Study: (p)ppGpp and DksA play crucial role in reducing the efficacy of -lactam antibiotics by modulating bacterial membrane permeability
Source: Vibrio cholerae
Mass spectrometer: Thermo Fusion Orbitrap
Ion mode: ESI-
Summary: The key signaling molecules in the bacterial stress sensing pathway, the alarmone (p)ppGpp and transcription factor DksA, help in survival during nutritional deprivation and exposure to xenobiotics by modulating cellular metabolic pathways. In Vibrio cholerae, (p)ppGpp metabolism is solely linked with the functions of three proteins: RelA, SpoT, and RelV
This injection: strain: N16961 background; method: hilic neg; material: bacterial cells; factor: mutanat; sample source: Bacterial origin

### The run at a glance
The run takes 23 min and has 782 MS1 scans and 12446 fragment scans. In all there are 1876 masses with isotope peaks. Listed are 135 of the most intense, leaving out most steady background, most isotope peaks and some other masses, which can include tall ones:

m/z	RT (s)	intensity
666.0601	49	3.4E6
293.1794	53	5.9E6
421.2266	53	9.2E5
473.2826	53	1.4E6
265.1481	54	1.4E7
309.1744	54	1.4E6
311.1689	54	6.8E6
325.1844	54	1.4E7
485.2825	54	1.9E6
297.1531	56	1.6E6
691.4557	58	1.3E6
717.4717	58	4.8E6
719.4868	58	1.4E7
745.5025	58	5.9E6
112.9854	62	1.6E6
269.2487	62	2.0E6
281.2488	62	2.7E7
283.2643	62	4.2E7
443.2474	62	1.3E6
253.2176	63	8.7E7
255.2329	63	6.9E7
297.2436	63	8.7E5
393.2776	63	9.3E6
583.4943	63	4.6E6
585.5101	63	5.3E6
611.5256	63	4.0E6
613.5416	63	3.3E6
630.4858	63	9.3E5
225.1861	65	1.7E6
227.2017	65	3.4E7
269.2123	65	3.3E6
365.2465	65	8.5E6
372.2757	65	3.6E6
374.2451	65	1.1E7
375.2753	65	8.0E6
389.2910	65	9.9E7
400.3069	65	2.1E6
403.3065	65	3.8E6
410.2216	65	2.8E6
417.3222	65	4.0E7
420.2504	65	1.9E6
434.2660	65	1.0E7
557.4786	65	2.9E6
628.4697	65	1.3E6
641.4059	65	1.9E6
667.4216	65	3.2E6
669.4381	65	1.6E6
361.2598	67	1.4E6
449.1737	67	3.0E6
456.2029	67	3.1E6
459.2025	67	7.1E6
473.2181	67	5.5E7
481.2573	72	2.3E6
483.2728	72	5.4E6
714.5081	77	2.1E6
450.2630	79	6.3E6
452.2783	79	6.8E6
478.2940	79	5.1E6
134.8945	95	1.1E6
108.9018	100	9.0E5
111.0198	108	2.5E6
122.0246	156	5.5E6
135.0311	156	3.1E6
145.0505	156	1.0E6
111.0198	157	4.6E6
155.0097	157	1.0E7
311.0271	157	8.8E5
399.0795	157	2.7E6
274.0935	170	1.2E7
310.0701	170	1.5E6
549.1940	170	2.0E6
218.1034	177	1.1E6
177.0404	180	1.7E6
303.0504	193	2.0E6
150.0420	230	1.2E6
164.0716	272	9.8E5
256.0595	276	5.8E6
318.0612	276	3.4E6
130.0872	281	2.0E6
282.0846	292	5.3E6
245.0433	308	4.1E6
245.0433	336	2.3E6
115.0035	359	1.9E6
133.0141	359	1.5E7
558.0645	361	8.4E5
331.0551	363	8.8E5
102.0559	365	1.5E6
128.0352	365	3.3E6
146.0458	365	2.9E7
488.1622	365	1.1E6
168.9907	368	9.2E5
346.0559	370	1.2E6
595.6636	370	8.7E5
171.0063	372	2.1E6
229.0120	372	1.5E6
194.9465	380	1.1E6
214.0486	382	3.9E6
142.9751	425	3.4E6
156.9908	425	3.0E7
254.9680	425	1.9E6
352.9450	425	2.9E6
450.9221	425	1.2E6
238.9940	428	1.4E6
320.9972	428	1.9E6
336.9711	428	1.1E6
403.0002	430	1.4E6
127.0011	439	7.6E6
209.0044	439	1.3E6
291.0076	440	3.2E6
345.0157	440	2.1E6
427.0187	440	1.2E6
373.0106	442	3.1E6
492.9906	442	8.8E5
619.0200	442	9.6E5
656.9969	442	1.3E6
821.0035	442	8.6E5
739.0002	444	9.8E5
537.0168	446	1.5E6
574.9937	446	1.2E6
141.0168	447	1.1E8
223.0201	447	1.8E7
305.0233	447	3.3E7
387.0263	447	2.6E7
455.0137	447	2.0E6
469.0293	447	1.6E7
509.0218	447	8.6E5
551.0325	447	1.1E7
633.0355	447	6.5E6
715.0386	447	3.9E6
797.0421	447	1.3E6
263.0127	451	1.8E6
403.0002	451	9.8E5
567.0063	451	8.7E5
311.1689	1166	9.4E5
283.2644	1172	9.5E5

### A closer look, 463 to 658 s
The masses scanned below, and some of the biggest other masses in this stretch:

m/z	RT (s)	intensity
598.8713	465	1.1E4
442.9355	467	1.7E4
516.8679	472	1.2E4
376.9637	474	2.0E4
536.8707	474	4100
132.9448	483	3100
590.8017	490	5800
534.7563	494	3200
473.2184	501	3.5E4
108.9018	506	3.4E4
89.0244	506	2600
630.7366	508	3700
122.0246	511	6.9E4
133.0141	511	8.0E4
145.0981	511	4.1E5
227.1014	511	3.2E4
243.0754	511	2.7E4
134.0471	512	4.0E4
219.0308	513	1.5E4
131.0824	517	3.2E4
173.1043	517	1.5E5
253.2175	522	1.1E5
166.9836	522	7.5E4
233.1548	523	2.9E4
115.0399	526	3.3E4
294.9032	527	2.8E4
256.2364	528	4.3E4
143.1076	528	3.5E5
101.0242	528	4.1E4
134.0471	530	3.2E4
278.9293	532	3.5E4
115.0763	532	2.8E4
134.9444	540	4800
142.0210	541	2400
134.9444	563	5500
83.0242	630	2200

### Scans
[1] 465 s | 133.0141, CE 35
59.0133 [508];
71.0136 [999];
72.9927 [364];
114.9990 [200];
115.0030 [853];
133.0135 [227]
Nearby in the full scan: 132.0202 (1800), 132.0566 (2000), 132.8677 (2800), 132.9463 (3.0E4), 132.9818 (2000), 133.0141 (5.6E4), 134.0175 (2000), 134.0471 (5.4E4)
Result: The ion is C4H5O5-.
Peaks: 59.0133 C2H3O2- loss of C2H2O3; 71.0136 C3H3O2- loss of CH2O3; 72.9927 C2HO3- loss of C2H4O2; 115.0030 C4H3O4- loss of H2O; 133.0135 C4H5O5- (precursor)

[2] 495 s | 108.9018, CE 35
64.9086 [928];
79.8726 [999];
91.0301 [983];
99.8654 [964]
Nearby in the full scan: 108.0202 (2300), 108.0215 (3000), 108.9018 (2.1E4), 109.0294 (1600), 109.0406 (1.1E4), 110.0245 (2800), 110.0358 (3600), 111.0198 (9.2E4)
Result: Likely inorganic or metal-containing ion.

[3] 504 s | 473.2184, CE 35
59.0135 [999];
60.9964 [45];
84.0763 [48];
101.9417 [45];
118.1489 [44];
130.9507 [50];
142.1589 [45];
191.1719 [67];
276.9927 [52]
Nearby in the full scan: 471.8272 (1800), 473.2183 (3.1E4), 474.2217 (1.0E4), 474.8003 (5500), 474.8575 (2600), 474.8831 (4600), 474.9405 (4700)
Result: Ion formula probably C26H33O8-. This scan alone may not settle the call.
Peaks: 59.0135 C2H3O2-

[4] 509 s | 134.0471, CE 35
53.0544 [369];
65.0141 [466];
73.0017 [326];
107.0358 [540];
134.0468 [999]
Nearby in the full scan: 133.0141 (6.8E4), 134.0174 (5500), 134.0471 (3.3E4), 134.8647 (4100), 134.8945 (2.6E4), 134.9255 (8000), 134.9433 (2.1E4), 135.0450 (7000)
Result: The ion is C5H4N5-.
Peaks: 65.0141 C3HN2- loss of C2H3N3; 107.0358 C4H3N4- loss of HCN; 134.0468 C5H4N5- (precursor)

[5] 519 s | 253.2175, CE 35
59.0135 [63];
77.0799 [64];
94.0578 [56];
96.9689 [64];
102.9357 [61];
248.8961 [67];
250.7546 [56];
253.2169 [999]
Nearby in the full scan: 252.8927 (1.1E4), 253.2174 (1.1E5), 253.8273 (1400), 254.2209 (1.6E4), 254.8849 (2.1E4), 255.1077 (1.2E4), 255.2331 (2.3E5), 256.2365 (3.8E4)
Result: Ion formula probably C16H29O2-.

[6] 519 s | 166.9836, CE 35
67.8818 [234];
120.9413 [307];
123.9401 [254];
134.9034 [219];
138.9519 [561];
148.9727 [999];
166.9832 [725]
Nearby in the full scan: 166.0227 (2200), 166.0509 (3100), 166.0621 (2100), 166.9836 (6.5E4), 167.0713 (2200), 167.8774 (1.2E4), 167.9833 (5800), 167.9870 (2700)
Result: Likely inorganic or metal-containing ion. This scan alone may not settle the call.

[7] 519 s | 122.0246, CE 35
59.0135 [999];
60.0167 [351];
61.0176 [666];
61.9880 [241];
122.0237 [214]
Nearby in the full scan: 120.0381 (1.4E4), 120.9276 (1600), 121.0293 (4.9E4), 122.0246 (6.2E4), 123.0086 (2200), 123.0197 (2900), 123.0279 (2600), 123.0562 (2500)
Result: The ion is C6H4NO2-. This scan alone may not settle the call.

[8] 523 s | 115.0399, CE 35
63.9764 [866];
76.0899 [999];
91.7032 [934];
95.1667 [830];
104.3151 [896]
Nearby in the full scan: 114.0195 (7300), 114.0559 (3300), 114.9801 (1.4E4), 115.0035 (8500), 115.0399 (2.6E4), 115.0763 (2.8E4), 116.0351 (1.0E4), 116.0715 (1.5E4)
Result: The ion is C5H7O3-. This scan alone may not settle the call. Much of the strong signal is not assigned to this ion. The spectrum may be mixed.

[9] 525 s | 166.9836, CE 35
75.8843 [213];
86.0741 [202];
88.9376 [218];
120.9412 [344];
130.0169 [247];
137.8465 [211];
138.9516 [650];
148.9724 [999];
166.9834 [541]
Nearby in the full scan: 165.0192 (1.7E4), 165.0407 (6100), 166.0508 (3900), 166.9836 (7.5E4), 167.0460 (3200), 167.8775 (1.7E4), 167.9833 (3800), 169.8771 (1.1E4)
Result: Likely inorganic or metal-containing ion. This scan alone may not settle the call.

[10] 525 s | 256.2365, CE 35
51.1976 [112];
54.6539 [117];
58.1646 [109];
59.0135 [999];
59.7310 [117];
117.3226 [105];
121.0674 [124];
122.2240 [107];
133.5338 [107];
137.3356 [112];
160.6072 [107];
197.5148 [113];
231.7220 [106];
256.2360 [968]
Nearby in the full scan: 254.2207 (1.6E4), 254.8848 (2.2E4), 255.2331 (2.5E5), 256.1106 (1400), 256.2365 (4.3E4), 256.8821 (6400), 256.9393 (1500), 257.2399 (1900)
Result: The ion is C16H31O2-. The selected precursor is its M+1 isotope peak.

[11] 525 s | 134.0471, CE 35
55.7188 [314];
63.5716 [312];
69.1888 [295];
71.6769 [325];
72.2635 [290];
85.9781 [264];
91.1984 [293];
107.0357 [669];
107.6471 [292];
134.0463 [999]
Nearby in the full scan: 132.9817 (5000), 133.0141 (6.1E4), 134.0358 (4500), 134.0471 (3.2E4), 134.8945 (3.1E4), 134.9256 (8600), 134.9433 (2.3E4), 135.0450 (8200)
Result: The ion is C5H4N5-. This scan alone may not settle the call. Much of the strong signal is not assigned to this ion.

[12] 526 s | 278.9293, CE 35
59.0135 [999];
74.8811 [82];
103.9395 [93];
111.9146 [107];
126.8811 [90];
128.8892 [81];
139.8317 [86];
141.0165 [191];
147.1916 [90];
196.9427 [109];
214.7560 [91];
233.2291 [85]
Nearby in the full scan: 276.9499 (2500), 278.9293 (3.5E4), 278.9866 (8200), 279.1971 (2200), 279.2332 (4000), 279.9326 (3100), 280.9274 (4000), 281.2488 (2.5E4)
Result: Reads as salt cluster ion (C4H6O8ClNaK-). This scan alone may not settle the call.

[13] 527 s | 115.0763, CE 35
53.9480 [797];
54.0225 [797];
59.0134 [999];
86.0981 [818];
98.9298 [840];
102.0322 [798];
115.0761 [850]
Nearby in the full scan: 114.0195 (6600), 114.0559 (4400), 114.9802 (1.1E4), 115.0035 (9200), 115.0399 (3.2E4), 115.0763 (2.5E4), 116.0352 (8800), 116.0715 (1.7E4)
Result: Ion formula probably C6H11O2-. Much of the strong signal is not assigned to this ion. The spectrum may be mixed.

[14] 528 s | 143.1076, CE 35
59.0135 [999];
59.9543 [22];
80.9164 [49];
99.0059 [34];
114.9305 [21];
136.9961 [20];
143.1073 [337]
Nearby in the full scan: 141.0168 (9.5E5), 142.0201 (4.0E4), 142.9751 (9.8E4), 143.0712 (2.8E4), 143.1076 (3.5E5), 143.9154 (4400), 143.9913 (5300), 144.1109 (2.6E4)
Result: C8H15O2-; most likely C8H16O2 as [M-H]-. No structure assigned.
Structure candidates for C8H16O2 [M-H]-, most likely first: octanoate, CCCCCCCC(=O)O (0.33); Hexyl acetate, CCCCCCOC(C)=O (0.04); other (0.63)
Peaks: 59.0135 C2H3O2- loss of C6H12; 143.1073 C8H15O2- (precursor)

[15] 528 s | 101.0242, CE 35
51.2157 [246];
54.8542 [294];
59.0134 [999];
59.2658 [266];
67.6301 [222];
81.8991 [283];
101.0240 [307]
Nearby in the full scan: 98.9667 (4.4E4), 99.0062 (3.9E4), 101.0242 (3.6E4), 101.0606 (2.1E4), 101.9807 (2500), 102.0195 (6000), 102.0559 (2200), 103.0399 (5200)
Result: The ion is C4H5O3-. This scan alone may not settle the call. Much of the strong signal is not assigned to this ion.

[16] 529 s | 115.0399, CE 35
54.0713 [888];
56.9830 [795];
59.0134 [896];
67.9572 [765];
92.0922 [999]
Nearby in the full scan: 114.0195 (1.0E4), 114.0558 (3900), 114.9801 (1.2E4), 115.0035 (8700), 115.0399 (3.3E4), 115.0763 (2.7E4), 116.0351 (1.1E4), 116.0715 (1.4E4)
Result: Ion formula probably C5H7O3-. Much of the strong signal is not assigned to this ion. The spectrum may be mixed.

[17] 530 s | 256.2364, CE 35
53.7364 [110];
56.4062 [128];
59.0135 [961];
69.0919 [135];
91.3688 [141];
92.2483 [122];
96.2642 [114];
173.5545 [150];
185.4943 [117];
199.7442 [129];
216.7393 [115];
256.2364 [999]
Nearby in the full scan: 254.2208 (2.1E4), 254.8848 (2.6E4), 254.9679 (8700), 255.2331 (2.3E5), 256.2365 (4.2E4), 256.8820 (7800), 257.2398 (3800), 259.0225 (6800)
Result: The ion is C16H31O2-. The selected precursor is its M+1 isotope peak.

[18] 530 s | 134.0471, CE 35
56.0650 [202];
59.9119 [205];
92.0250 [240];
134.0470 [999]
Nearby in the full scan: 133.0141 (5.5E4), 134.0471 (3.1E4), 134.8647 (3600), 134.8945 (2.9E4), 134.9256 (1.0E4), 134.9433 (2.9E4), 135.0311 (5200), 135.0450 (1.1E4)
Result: The ion is C5H4N5-.

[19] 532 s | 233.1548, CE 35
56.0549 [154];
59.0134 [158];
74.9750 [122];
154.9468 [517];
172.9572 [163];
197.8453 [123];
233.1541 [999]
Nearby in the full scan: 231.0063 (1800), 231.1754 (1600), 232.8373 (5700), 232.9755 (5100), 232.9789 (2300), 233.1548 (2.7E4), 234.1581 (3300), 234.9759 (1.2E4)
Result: The ion is C15H21O2-. This scan alone may not settle the call.

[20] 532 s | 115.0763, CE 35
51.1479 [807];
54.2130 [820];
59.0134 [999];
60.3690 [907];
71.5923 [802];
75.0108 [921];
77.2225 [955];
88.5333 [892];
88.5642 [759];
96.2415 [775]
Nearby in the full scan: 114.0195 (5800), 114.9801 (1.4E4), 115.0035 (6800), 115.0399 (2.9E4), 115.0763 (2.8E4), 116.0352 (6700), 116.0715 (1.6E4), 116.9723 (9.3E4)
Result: The ion is C6H11O2-. This scan alone may not settle the call. Much of the strong signal is not assigned to this ion. The spectrum may be mixed.

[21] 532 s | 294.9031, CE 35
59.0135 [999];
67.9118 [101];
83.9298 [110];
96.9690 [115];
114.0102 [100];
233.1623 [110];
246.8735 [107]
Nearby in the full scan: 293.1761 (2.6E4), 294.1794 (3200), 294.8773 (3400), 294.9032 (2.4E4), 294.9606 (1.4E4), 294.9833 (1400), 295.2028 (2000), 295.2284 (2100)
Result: Reads as salt cluster ion (C4H6O8ClK2-). This scan alone may not settle the call. The spectrum may be mixed.

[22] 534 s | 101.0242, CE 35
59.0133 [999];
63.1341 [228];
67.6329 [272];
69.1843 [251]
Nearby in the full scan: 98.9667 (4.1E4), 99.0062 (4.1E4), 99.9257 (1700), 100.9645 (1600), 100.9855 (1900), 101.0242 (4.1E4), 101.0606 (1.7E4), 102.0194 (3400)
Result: C4H5O3-; most likely C4H6O3 as [M-H]-. No structure assigned. This scan alone may not settle the call.
Structure candidates for C4H6O3 [M-H]-, most likely first: Acetic anhydride, CC(=O)OC(C)=O (0.18); 3,4-dihydroxybut-3-en-2-one, CC(=O)C(O)=CO (0.15); Methyl pyruvate, COC(=O)C(C)=O (0.03); other (0.64)
Peaks: 59.0133 C2H3O2- loss of C2H2O

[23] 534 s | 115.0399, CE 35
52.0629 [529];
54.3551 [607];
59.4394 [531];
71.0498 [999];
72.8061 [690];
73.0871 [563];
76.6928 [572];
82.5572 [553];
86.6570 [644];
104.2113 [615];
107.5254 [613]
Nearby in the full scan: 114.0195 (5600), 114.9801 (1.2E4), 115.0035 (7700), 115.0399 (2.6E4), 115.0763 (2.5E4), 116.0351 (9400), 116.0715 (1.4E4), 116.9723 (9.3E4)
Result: C5H7O3-; most likely C5H8O3 as [M-H]-. No structure assigned. Much of the strong signal is not assigned to this ion. The spectrum may be mixed.

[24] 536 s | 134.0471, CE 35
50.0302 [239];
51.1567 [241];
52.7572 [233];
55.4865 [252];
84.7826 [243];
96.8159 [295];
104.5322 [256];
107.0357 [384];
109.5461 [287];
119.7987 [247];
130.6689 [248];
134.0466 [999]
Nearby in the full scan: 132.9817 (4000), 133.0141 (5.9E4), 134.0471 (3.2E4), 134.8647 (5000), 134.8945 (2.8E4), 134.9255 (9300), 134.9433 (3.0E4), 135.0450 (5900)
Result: The ion is C5H4N5-. Much of the strong signal is not assigned to this ion.

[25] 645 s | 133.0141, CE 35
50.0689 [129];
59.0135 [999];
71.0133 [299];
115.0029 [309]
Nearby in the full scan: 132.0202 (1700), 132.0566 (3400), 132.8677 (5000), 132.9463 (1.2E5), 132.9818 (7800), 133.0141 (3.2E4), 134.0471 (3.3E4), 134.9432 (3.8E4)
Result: The ion is C4H5O5-.
Peaks: 59.0135 C2H3O2- loss of C2H2O3; 71.0133 C3H3O2- loss of CH2O3; 115.0029 C4H3O4- loss of H2O

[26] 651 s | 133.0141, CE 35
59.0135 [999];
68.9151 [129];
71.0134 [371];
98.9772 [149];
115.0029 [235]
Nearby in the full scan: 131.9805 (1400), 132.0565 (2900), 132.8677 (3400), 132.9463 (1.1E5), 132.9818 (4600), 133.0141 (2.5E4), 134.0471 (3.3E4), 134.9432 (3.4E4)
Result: The ion is C4H5O5-.
Peaks: 59.0135 C2H3O2- loss of C2H2O3; 71.0134 C3H3O2- loss of CH2O3; 115.0029 C4H3O4- loss of H2O

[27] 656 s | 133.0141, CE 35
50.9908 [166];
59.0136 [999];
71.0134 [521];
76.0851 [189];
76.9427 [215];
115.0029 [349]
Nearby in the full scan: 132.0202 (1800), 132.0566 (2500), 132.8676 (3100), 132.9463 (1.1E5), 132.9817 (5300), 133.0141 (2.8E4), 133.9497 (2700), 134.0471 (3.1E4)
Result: The ion is C4H5O5-.
Peaks: 59.0136 C2H3O2- loss of C2H2O3; 71.0134 C3H3O2- loss of CH2O3; 115.0029 C4H3O4- loss of H2O

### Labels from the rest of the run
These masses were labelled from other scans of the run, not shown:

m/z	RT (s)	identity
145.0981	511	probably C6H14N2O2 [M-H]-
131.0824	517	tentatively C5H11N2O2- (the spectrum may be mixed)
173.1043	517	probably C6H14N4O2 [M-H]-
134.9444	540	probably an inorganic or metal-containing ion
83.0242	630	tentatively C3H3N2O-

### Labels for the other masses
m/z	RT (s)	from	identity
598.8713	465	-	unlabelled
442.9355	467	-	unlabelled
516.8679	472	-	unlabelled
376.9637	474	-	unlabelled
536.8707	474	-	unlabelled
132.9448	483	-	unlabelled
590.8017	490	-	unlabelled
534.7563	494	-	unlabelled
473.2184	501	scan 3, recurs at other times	tentatively C26H33O8- (perhaps background, or a peak's tail)
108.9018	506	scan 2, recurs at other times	probably an inorganic or metal-containing ion (perhaps background, or a peak's tail)
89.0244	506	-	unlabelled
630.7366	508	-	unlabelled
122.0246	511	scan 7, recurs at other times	probably C6H4NO2- (perhaps background, or a peak's tail)
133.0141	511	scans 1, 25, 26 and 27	C4H5O5-
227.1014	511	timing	probably [M-H+CH3COONa]- of the molecule that gives 145.0981 (C6H14N2O2)
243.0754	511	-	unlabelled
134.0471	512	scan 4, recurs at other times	C5H4N5- (perhaps background, or a peak's tail)
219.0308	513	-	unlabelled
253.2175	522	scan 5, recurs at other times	tentatively C16H29O2- (perhaps background, or a peak's tail)
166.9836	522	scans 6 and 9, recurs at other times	probably an inorganic or metal-containing ion (perhaps background, or a peak's tail)
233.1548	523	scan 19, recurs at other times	probably C15H21O2- (perhaps background, or a peak's tail)
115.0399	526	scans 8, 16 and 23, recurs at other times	probably C5H8O3 [M-H]- (the spectrum may be mixed) (perhaps background, or a peak's tail)
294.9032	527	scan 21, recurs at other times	probably a salt cluster ion (perhaps background, or a peak's tail)
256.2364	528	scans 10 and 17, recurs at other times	perhaps an isotope peak of C16H31O2- (perhaps background, or a peak's tail)
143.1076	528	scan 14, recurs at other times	probably C8H16O2 [M-H]- (perhaps background, or a peak's tail)
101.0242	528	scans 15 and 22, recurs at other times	probably C4H6O3 [M-H]- (perhaps background, or a peak's tail)
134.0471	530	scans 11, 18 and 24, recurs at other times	probably C5H4N5- (the spectrum may be mixed) (perhaps background, or a peak's tail)
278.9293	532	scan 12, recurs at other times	probably a salt cluster ion (perhaps background, or a peak's tail)
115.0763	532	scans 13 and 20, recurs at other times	tentatively C6H11O2- (the spectrum may be mixed) (perhaps background, or a peak's tail)
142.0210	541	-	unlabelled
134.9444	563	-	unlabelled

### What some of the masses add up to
- At 511 s, 2 masses probably come from one molecule, C6H14N2O2: 145.0981 [M-H]- and 227.1014 [M-H+CH3COONa]-.